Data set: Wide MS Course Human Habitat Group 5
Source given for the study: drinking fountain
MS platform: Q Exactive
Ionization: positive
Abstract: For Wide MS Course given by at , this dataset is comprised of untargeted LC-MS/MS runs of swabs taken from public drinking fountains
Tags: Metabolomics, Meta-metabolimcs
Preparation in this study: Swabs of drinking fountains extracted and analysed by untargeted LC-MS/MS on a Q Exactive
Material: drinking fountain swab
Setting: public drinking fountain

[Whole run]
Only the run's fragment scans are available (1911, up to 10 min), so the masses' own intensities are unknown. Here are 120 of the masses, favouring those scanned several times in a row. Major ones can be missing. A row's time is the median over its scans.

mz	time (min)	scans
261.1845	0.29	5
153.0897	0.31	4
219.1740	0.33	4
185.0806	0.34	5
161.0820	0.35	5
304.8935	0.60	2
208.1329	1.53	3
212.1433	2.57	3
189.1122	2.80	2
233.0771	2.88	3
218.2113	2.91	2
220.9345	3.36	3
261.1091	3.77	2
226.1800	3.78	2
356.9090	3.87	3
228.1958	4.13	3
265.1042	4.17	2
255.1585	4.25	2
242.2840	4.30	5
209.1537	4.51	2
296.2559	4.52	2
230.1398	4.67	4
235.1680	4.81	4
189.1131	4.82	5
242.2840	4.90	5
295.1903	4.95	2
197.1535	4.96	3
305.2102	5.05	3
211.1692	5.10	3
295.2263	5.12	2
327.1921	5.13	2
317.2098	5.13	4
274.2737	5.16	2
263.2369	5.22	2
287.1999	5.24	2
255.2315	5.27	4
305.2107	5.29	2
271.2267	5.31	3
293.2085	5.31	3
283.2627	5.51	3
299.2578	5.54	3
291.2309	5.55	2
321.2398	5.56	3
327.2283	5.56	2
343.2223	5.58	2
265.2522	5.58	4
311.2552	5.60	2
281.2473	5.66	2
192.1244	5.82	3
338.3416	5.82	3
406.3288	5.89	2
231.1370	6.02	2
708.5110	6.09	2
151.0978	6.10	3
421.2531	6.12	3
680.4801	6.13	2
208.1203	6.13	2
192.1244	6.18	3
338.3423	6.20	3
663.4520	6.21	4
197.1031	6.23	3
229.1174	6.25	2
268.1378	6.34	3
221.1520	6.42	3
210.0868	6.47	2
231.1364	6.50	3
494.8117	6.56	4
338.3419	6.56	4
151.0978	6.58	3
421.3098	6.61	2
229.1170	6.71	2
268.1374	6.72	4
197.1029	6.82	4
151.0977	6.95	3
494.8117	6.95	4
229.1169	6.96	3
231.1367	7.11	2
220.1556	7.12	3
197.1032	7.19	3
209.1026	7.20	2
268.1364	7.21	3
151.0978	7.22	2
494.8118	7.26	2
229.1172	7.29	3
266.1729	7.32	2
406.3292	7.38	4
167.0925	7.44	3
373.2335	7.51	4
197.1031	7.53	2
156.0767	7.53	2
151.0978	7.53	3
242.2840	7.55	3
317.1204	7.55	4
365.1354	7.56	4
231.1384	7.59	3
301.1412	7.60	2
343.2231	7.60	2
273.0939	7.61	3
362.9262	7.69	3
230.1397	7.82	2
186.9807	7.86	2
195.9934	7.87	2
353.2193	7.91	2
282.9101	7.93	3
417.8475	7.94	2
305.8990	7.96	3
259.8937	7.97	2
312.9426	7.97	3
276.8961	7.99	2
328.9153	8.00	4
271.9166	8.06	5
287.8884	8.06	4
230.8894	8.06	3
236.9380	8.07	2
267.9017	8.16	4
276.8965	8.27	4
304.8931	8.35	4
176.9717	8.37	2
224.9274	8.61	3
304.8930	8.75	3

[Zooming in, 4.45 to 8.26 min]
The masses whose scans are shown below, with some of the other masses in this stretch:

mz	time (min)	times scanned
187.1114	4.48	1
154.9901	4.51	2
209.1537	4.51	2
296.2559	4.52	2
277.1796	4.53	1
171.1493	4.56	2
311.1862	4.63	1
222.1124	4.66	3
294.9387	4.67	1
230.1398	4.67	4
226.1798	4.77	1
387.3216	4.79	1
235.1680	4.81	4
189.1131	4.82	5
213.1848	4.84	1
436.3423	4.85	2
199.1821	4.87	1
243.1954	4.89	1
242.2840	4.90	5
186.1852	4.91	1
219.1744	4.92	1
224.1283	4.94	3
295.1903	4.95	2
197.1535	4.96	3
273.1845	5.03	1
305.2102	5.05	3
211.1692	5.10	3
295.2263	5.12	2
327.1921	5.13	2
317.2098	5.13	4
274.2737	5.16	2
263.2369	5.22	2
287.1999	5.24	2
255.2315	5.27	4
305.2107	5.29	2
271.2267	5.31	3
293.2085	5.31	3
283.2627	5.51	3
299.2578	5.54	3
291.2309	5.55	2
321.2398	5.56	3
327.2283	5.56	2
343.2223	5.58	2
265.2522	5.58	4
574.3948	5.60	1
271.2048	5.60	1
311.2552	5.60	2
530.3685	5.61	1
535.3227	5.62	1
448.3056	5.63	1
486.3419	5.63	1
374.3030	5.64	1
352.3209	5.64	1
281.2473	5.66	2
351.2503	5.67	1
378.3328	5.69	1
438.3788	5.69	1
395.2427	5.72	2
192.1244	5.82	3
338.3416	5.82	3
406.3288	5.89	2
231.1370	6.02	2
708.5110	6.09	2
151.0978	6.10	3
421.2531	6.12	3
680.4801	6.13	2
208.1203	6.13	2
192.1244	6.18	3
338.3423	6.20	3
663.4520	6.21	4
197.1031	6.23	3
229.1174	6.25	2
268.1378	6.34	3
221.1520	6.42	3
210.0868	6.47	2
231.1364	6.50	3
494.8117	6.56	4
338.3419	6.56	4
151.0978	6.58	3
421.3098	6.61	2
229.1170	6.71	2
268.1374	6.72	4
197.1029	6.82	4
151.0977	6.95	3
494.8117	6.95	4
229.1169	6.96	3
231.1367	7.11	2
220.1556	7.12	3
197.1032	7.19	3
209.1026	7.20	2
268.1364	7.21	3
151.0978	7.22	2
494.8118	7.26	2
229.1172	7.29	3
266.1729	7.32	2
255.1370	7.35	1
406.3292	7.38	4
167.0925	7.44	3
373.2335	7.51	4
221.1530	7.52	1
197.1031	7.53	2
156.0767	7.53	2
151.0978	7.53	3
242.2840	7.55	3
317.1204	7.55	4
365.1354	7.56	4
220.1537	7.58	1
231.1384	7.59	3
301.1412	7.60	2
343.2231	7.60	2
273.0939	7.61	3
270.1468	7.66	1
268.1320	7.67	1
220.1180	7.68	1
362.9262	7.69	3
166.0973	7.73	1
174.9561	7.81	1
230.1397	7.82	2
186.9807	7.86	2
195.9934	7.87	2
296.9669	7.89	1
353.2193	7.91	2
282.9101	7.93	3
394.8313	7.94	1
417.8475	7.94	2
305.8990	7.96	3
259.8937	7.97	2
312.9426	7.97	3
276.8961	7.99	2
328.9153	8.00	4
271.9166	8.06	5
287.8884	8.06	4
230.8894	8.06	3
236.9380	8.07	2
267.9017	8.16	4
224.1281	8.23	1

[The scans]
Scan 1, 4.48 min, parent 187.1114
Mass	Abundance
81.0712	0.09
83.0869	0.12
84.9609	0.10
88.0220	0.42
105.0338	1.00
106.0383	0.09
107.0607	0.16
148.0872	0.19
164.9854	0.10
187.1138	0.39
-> Ion C13H15O+, likely [M+H]+ of C13H14O; structure open.
Fragment ions:
187.1138 C13H15O+ (precursor)
105.0338 C7H5O+ loss of C6H10

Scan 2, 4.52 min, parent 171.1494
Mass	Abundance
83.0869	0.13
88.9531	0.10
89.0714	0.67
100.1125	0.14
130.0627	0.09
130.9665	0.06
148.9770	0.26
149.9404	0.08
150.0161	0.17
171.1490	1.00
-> Ion C9H19N2O+, likely [M+H]+ of C9H18N2O; structure open.

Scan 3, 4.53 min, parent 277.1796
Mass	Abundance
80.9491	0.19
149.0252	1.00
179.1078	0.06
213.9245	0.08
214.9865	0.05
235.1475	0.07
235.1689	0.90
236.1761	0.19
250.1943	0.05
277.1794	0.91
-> Ion formula C17H25O3+; adduct and structure open. This scan alone may not settle the call.

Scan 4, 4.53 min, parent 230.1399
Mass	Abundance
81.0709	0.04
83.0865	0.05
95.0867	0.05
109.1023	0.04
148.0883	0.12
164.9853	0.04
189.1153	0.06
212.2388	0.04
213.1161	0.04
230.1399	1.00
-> Ion formula C12H16N5+; adduct and structure open. This scan alone may not settle the call.

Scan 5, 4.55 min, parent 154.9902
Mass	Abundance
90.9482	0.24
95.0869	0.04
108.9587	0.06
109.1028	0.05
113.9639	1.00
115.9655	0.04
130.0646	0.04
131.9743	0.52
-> Likely iron adduct ion: FeC4H7N2O+.

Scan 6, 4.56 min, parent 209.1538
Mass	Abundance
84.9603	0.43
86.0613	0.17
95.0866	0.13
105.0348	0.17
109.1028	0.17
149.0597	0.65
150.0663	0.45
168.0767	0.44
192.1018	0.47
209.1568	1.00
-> No formula scored well. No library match.

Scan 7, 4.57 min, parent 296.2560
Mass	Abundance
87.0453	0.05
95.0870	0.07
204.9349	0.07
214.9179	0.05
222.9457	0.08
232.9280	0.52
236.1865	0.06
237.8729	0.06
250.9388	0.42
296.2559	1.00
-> Reads as inorganic or metal-containing ion.

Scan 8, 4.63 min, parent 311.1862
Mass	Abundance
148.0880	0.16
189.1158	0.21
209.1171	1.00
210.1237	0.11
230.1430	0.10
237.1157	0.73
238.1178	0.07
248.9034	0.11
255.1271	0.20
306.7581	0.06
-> Tentative composition C17H27O5+.

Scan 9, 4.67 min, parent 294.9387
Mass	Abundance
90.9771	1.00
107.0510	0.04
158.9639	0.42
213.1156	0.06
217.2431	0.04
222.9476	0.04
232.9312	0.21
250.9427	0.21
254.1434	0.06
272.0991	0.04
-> Reads as salt cluster ion.

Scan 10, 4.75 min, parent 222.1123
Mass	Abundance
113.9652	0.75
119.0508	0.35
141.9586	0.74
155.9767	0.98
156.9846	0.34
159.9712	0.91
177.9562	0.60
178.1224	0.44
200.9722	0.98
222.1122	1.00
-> Tentative composition C12H16NO3+. This spectrum alone may not be enough to confirm it. Some main peaks are unassigned, so the spectrum may be mixed.

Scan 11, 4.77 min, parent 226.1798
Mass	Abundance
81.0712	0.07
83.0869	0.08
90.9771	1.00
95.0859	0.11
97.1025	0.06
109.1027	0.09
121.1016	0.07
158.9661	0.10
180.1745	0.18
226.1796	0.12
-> Tentative composition C13H24NO2+. This scan alone may not settle the call. Some main peaks are unassigned, so the spectrum may be mixed.

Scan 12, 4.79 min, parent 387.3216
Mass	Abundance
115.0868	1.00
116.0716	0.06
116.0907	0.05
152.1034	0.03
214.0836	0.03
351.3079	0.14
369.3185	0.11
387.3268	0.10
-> Ion C21H43N2O4+, likely [M+H]+ of C21H42N2O4; structure open. This scan alone may not settle the call.
Fragment ions:
387.3268 C21H43N2O4+ (precursor)
116.0716 C5H10NO2+
115.0868 C5H11N2O+

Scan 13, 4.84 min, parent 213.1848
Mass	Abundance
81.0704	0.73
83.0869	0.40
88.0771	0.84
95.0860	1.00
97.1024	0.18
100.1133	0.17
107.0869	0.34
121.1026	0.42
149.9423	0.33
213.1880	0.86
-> By mass alone: 95.0860 C7H11+, 81.0704 C6H9+. No formula scored well. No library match.

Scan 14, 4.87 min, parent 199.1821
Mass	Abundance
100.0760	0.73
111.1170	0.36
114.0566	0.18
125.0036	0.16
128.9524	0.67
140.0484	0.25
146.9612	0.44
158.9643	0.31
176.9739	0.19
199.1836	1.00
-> By mass alone: 111.1170 C8H15+, 100.0760 C5H10NO+. No formula scored well. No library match.

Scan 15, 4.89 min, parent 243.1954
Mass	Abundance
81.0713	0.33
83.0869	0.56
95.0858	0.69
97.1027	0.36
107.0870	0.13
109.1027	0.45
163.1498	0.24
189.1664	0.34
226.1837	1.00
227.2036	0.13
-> Tentative composition C14H27O3+. This spectrum alone may not be enough to confirm it.

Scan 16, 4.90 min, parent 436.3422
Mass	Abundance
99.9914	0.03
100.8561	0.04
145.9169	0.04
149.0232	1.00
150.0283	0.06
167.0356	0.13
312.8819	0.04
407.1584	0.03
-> Tentative composition C26H46NO4+. This scan alone may not settle the call.
Fragment ions:
149.0232 C8H5O3+
Possible structures for C26H42O4 [M+NH4]+ (probability):
Dinonyl phthalate, CCCCCCCCCOC(=O)c1ccccc1C(=O)OCCCCCCCCC, p=0.20
2-octadecoxycarbonylbenzoic acid, CCCCCCCCCCCCCCCCCCOC(=O)c1ccccc1C(=O)O, p=0.05
Octyl decyl phthalate, CCCCCCCCCCOC(=O)c1ccccc1C(=O)OCCCCCCCC, p=0.03
none of these, p=0.72

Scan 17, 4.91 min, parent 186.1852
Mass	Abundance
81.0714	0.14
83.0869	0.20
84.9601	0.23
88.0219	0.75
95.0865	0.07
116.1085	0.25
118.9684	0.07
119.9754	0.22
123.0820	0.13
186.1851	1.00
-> Tentative composition C11H24NO+. Some main peaks are unassigned, so the spectrum may be mixed.

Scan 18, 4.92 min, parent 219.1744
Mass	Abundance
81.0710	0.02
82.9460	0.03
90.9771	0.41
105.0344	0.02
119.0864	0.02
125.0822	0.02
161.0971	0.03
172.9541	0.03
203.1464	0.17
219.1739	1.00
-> Tentative composition C15H23O+.

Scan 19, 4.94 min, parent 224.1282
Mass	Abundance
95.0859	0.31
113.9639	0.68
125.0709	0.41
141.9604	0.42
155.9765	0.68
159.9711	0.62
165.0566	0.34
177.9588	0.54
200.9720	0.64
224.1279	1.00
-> Tentative composition C12H18NO3+. This spectrum alone may not be enough to confirm it. Some main peaks are unassigned, so the spectrum may be mixed.

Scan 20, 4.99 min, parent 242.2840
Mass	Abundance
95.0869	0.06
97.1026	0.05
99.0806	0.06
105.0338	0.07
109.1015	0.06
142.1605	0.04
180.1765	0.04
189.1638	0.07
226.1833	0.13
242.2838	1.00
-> Tentative composition C16H36N+.

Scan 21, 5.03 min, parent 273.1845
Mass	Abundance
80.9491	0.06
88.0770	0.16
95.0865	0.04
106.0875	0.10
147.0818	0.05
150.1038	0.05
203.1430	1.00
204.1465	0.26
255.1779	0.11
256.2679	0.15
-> Tentative composition C18H25O2+. Another ion of the same compound would help confirm this.
Fragment ions:
203.1430 C14H19O+ loss of C4H6O
147.0818 C10H11O+

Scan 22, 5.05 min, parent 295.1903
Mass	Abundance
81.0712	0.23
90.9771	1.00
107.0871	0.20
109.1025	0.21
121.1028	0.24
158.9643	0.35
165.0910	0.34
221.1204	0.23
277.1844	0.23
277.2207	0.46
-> Tentative composition C17H27O4+. Some main peaks are unassigned, so the spectrum may be mixed.

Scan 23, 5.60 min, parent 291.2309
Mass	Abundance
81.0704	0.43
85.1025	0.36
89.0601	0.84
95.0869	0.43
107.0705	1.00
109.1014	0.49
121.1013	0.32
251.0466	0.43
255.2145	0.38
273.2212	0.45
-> Precursor loses H2O to 273.2212. By mass alone: 121.1013 C9H13+, 109.1014 C8H13+, 89.0601 C4H9O2+, 81.0704 C6H9+. No formula scored well. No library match.

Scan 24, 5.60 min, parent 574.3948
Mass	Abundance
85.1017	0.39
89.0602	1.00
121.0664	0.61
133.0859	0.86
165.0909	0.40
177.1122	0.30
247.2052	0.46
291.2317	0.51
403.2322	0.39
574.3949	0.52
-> [M+NH4]+ of C30H52O9; a weak lead is CCCCCCCCCc1ccc(OCCOCCOCCOCCOCCOCCOCCC(=O)O)cc1 or something close to it.
Fragment ions:
574.3949 C30H56NO9+ (precursor)
403.2322 C20H35O8+
291.2317 C19H31O2+
177.1122 C8H17O4+
165.0909 C10H13O2+
133.0859 C6H13O3+
89.0602 C4H9O2+
85.1017 C6H13+
Possible structures for C30H52O9 [M+NH4]+ (probability):
CCCCCCCCCc1ccc(OCCOCCOCCOCCOCCOCCOCCC(=O)O)cc1, p=0.29
CCCCCCCCCc1ccc(OCCOCCOCCOCCOCCOCCOCCOC=O)cc1 (in silico), p=0.04
none of these, p=0.67

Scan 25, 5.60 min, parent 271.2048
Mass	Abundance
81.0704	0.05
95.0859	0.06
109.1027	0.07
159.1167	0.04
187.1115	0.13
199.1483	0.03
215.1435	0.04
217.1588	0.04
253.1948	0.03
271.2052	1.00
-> Tentative composition C19H27O+.

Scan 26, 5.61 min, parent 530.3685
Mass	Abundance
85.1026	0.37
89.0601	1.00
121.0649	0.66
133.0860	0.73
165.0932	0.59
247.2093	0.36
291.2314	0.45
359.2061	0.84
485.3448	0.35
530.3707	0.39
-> By mass alone: 121.0649 C8H9O+, 89.0601 C4H9O2+. Ranked ion formulas (unconfirmed): C28H52NO8+ 0.45. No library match.

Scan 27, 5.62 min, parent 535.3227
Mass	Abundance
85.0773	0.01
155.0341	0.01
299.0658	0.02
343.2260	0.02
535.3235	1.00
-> Tentative composition C28H48NaO8+.
Fragment ions:
535.3235 C28H48NaO8+ (precursor)
343.2260 C20H32NaO3+
155.0341 C7H7O4+

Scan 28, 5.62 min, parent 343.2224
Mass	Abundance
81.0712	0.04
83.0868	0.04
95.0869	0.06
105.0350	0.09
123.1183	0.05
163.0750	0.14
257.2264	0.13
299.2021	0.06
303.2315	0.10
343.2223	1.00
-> No formula scored well. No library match.

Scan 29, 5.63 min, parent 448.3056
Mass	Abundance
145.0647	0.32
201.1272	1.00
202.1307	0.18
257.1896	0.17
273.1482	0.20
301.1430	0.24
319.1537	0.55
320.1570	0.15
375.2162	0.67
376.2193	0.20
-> Ranked ion formulas (unconfirmed): C26H42NO5+ 0.73. If C26H42NO5+: peaks explained: 375.2162 C22H31O5+, 319.1537 C18H23O5+, 273.1482 C17H21O3+, 257.1896 C18H25O+, 201.1272 C14H17O+, 145.0647 C10H9O+. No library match.

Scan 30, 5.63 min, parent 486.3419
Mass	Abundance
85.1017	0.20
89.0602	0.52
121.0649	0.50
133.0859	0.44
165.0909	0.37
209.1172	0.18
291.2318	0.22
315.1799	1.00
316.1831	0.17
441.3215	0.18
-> Ion C26H48NO7+, likely [M+NH4]+ of C26H44O7; structure open.
Fragment ions:
441.3215 C25H45O6+ loss of CH3NO
315.1799 C16H27O6+
291.2318 C19H31O2+
209.1172 C12H17O3+
165.0909 C10H13O2+
121.0649 C8H9O+
85.1017 C6H13+
Possible structures for C26H44O7 [M+NH4]+ (probability):
CCCCCCCCCc1ccc(OCCOCCOCCOCCOCCC(=O)O)cc1, p=0.13
none of these, p=0.87

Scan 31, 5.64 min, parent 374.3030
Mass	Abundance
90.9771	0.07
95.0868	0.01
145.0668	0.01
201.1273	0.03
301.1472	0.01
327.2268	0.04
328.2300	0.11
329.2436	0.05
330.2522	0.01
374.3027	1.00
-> Ion formula C22H41NNaO2+; adduct and structure open. Another ion of the same compound would help confirm this.

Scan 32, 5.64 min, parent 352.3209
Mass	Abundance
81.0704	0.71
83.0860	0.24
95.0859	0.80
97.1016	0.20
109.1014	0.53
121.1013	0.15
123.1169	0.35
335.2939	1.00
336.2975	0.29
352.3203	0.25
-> Ion formula C22H42NO2+; adduct and structure open.
Fragment ions:
352.3203 C22H42NO2+ (precursor)
123.1169 C9H15+
121.1013 C9H13+
109.1014 C8H13+
97.1016 C7H13+
95.0859 C7H11+
83.0860 C6H11+
81.0704 C6H9+

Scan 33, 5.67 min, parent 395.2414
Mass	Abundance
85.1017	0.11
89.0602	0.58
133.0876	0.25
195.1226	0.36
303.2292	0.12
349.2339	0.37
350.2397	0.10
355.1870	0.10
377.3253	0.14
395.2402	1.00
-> Tentative composition C20H36NaO6+. This scan alone may not settle the call.

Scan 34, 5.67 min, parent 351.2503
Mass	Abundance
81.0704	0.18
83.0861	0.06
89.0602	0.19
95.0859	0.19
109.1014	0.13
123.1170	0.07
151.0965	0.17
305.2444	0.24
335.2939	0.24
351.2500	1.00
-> Ion C19H36NaO4+, likely [M+Na]+ of C19H36O4; structure open.
Fragment ions:
351.2500 C19H36NaO4+ (precursor)
151.0965 C6H15O4+
123.1170 C9H15+
109.1014 C8H13+
95.0859 C7H11+
83.0861 C6H11+
81.0704 C6H9+

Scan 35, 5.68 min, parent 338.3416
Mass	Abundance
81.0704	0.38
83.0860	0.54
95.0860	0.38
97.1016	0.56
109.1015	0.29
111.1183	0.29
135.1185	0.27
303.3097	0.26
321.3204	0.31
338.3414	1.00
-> Ion C22H44NO+, likely [M+H]+ of C22H43NO; structure open.
Fragment ions:
338.3414 C22H44NO+ (precursor)
109.1015 C8H13+
97.1016 C7H13+
95.0860 C7H11+
83.0860 C6H11+
81.0704 C6H9+

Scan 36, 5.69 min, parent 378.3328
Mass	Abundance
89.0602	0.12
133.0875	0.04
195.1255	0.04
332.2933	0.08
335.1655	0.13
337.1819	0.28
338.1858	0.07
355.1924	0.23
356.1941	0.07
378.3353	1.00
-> Precursor loses C2H6O to 332.2933. By mass alone: 89.0602 C4H9O2+. No formula scored well. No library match.

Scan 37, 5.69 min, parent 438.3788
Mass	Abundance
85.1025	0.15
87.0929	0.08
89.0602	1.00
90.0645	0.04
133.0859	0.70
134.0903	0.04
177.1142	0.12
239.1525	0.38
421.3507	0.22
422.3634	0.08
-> Tentative composition C23H52NO6+. Another ion of the same compound would help confirm this.

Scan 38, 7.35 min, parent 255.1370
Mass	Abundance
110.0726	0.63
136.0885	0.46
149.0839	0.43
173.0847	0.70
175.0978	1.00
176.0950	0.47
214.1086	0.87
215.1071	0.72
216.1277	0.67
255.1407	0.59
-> No formula scored well. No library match.

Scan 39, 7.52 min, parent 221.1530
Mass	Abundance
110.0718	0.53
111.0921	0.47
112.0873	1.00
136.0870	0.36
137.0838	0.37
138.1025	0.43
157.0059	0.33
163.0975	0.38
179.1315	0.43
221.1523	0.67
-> By mass alone: 136.0870 C7H10N3+, 112.0873 C5H10N3+, 110.0718 C5H8N3+. Ranked ion formulas (unconfirmed): C9H22ClN4+ 0.12. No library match.

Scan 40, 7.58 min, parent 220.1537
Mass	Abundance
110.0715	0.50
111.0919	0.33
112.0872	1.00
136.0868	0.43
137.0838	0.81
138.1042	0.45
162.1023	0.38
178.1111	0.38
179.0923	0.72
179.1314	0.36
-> By mass alone: 136.0868 C7H10N3+, 112.0872 C5H10N3+, 111.0919 C6H11N2+, 110.0715 C5H8N3+. No formula scored well. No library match.

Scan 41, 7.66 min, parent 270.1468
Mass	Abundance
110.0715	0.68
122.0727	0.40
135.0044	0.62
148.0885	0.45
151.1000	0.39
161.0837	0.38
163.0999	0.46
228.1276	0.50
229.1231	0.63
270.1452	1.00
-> By mass alone: 110.0715 C5H8N3+. No formula scored well. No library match.

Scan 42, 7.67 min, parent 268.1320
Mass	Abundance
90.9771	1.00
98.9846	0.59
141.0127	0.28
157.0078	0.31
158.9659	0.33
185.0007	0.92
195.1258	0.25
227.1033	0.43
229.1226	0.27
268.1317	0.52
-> No formula scored well. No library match.

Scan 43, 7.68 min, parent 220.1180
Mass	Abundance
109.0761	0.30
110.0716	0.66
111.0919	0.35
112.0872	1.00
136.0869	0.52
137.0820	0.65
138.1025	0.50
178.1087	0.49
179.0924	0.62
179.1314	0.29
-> Tentative composition C10H14N5O+.
Fragment ions:
179.0924 C8H11N4O+ loss of C2H3N
178.1087 C8H12N5+ loss of C2H2O
138.1025 C7H12N3+ loss of C3H2N2O
137.0820 C6H9N4+ loss of C4H5NO
136.0869 C7H10N3+ loss of C3H4N2O
112.0872 C5H10N3+
111.0919 C6H11N2+
110.0716 C5H8N3+
109.0761 C6H9N2+

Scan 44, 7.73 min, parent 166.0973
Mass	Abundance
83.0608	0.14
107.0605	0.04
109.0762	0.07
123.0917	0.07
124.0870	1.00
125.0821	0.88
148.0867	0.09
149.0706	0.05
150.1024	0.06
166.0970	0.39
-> Ion C8H12N3O+, likely [M+H]+ of C8H11N3O; structure open.
Fragment ions:
166.0970 C8H12N3O+ (precursor)
149.0706 C8H9N2O+ loss of NH3
148.0867 C8H10N3+ loss of H2O
124.0870 C6H10N3+ loss of C2H2O
123.0917 C7H11N2+ loss of HNCO
109.0762 C6H9N2+ loss of C2H3NO
83.0608 C4H7N2+ loss of C4H5NO
Possible structures for C8H11N3O [M+H]+ (probability):
N-(2,5-dimethylpyrimidin-4-yl)acetamide, CC(=O)Nc1nc(C)ncc1C (in silico), p=0.09
CC(=O)Nc1cnc(C)nc1C (in silico), p=0.04
CC(=O)Nc1nc(C)cnc1C (in silico), p=0.04
none of these, p=0.83

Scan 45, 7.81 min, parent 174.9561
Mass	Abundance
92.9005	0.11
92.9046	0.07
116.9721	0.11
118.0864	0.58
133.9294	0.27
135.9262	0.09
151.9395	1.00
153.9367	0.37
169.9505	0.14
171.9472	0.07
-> Reads as inorganic or metal-containing ion.

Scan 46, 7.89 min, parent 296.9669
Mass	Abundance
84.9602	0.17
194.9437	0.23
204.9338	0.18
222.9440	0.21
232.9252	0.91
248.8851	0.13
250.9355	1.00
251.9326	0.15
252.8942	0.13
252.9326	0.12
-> Reads as inorganic or metal-containing ion.

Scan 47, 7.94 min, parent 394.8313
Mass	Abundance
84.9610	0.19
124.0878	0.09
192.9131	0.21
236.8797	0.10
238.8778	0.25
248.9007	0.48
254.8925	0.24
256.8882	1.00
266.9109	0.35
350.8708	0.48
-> Reads as inorganic or metal-containing ion.

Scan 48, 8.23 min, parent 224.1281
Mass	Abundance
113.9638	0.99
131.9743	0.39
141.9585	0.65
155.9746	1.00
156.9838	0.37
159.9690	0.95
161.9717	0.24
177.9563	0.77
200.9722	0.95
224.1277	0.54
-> Tentative composition C12H18NO3+. This spectrum alone may not be enough to confirm it. Some main peaks are unassigned, so the spectrum may be mixed.

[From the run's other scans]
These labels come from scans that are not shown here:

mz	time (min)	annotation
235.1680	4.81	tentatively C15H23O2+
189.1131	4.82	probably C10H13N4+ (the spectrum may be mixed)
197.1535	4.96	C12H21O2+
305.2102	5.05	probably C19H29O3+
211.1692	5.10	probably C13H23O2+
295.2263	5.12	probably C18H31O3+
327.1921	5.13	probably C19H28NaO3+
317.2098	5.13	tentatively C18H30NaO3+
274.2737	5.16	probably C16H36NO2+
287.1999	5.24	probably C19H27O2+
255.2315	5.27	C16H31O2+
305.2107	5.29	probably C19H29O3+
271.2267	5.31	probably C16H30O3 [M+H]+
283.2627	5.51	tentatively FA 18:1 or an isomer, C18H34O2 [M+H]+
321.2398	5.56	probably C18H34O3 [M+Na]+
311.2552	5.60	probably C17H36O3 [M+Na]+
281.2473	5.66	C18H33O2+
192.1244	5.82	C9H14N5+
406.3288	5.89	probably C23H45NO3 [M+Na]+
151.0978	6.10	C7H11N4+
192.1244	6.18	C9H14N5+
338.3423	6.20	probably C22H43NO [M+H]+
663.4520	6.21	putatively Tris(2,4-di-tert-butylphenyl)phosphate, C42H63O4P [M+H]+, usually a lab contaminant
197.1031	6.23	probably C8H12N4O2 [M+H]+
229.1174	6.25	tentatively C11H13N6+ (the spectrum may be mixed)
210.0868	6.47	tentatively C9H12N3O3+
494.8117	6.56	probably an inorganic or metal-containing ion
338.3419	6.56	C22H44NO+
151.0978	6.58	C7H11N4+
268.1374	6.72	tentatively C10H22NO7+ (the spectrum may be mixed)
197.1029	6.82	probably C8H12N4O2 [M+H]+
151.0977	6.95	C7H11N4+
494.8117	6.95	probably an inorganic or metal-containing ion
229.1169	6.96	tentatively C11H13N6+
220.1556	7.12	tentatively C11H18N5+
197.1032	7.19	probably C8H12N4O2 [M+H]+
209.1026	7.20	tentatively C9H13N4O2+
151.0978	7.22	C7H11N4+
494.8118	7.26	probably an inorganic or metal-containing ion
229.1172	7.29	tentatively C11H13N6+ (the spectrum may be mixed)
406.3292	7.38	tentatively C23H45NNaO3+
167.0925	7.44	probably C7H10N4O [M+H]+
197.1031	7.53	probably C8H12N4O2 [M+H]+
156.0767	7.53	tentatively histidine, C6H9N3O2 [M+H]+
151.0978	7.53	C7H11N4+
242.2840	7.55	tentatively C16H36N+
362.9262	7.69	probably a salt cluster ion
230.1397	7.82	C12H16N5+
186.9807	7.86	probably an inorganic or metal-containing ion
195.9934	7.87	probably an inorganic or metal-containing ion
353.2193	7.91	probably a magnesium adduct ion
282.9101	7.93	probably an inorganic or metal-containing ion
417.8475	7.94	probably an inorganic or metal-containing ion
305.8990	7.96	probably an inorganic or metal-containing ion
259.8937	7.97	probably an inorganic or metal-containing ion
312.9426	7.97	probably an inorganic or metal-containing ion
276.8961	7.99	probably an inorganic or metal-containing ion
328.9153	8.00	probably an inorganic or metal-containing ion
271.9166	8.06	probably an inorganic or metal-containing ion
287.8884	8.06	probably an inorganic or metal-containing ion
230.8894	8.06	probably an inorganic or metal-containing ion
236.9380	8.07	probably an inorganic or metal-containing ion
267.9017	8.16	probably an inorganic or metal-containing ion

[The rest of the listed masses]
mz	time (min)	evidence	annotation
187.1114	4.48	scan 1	probably C13H14O [M+H]+
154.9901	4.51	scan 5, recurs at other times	probably an iron adduct ion (perhaps background, or a peak's tail)
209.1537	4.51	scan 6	not assigned
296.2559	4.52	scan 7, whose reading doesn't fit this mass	not assigned
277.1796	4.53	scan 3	probably C17H25O3+
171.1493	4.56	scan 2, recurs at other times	probably C9H18N2O [M+H]+ (perhaps background, or a peak's tail)
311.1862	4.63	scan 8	tentatively C17H27O5+
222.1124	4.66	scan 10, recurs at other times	tentatively C12H16NO3+ (the spectrum may be mixed) (perhaps background, or a peak's tail)
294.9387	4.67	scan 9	probably a salt cluster ion
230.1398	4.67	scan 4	probably C12H16N5+
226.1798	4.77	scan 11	tentatively C13H24NO2+ (the spectrum may be mixed)
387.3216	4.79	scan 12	probably C21H42N2O4 [M+H]+
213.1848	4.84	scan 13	not assigned
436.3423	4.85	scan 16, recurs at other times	tentatively C26H46NO4+ (perhaps background, or a peak's tail)
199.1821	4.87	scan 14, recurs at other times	not assigned (perhaps background, or a peak's tail)
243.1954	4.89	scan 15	tentatively C14H27O3+
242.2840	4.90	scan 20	tentatively C16H36N+
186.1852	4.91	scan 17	tentatively C11H24NO+ (the spectrum may be mixed)
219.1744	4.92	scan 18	tentatively C15H23O+
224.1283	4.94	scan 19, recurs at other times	tentatively C12H18NO3+ (the spectrum may be mixed) (perhaps background, or a peak's tail)
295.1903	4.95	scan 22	tentatively C17H27O4+ (the spectrum may be mixed)
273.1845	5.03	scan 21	tentatively C18H25O2+
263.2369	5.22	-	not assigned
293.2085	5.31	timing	probably [M+Na]+ of the molecule that gives 271.2267 (C16H30O3)
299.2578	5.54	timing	probably [M+H]+ of the molecule that gives 321.2398 (C18H34O3)
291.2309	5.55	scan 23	not assigned
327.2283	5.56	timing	probably [M+K]+ of the molecule that gives 311.2552 (C17H36O3)
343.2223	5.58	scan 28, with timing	probably [M+2Na-H]+ of the molecule that gives 321.2398 (C18H34O3)
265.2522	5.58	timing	probably [M+H-H2O]+ of the molecule that gives 283.2627 (tentatively FA 18:1 or an isomer)
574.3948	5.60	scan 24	tentatively CCCCCCCCCc1ccc(OCCOCCOCCOCCOCCOCCOCCC(=O)O)cc1 or an isomer, C30H52O9 [M+NH4]+, usually a lab contaminant
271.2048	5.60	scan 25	tentatively C19H27O+
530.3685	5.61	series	likely a PEG-type polymer or detergent, in a series 44.026 Da apart in neutral mass
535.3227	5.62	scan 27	tentatively C28H48NaO8+
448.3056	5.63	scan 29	not assigned
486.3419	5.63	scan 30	probably C26H44O7 [M+NH4]+, in a PEG-type series, so probably a contaminant
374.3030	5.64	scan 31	probably C22H41NNaO2+
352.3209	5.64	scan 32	C22H42NO2+
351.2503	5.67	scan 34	probably C19H36O4 [M+Na]+
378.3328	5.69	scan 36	not assigned
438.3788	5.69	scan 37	tentatively C23H52NO6+
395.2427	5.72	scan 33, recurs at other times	tentatively C20H36NaO6+ (perhaps background, or a peak's tail)
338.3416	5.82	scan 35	probably C22H43NO [M+H]+
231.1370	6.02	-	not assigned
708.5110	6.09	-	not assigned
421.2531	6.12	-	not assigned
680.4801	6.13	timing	probably [M+NH4]+ of the molecule that gives 663.4520 (putatively Tris(2,4-di-tert-butylphenyl)phosphate), usually a lab contaminant
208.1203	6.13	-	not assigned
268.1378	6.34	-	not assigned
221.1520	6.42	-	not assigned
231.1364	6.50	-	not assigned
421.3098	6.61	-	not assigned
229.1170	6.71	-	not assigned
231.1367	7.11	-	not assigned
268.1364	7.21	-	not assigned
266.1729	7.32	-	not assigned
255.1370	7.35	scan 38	not assigned
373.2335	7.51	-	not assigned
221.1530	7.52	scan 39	not assigned
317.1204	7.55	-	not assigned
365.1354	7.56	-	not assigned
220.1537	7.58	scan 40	not assigned
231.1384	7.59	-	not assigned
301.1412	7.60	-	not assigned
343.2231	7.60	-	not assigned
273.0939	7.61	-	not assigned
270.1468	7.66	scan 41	not assigned
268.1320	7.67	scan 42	not assigned
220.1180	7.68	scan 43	tentatively C10H14N5O+
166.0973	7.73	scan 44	probably C8H11N3O [M+H]+
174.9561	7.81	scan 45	probably an inorganic or metal-containing ion
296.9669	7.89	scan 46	probably an inorganic or metal-containing ion
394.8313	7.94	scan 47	probably an inorganic or metal-containing ion
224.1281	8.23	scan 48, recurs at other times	tentatively C12H18NO3+ (the spectrum may be mixed) (perhaps background, or a peak's tail)

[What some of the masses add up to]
- At 5.31 min, 2 masses probably come from one molecule, C16H30O3: 271.2267 [M+H]+ and 293.2085 [M+Na]+.
- At 5.51 min, 2 masses probably come from one molecule, tentatively FA 18:1 or an isomer (C18H34O2): 283.2627 [M+H]+ and 265.2522 [M+H-H2O]+.
- At 5.56 min, 3 masses probably come from one molecule, C18H34O3: 321.2398 [M+Na]+, 299.2578 [M+H]+ and 343.2223 [M+2Na-H]+.
- At 5.60 min, 2 masses probably come from one molecule, C17H36O3: 311.2552 [M+Na]+ and 327.2283 [M+K]+.
- At 6.21 min, 2 masses probably come from one molecule, putatively Tris(2,4-di-tert-butylphenyl)phosphate (C42H63O4P), usually a lab contaminant: 663.4520 [M+H]+ and 680.4801 [M+NH4]+.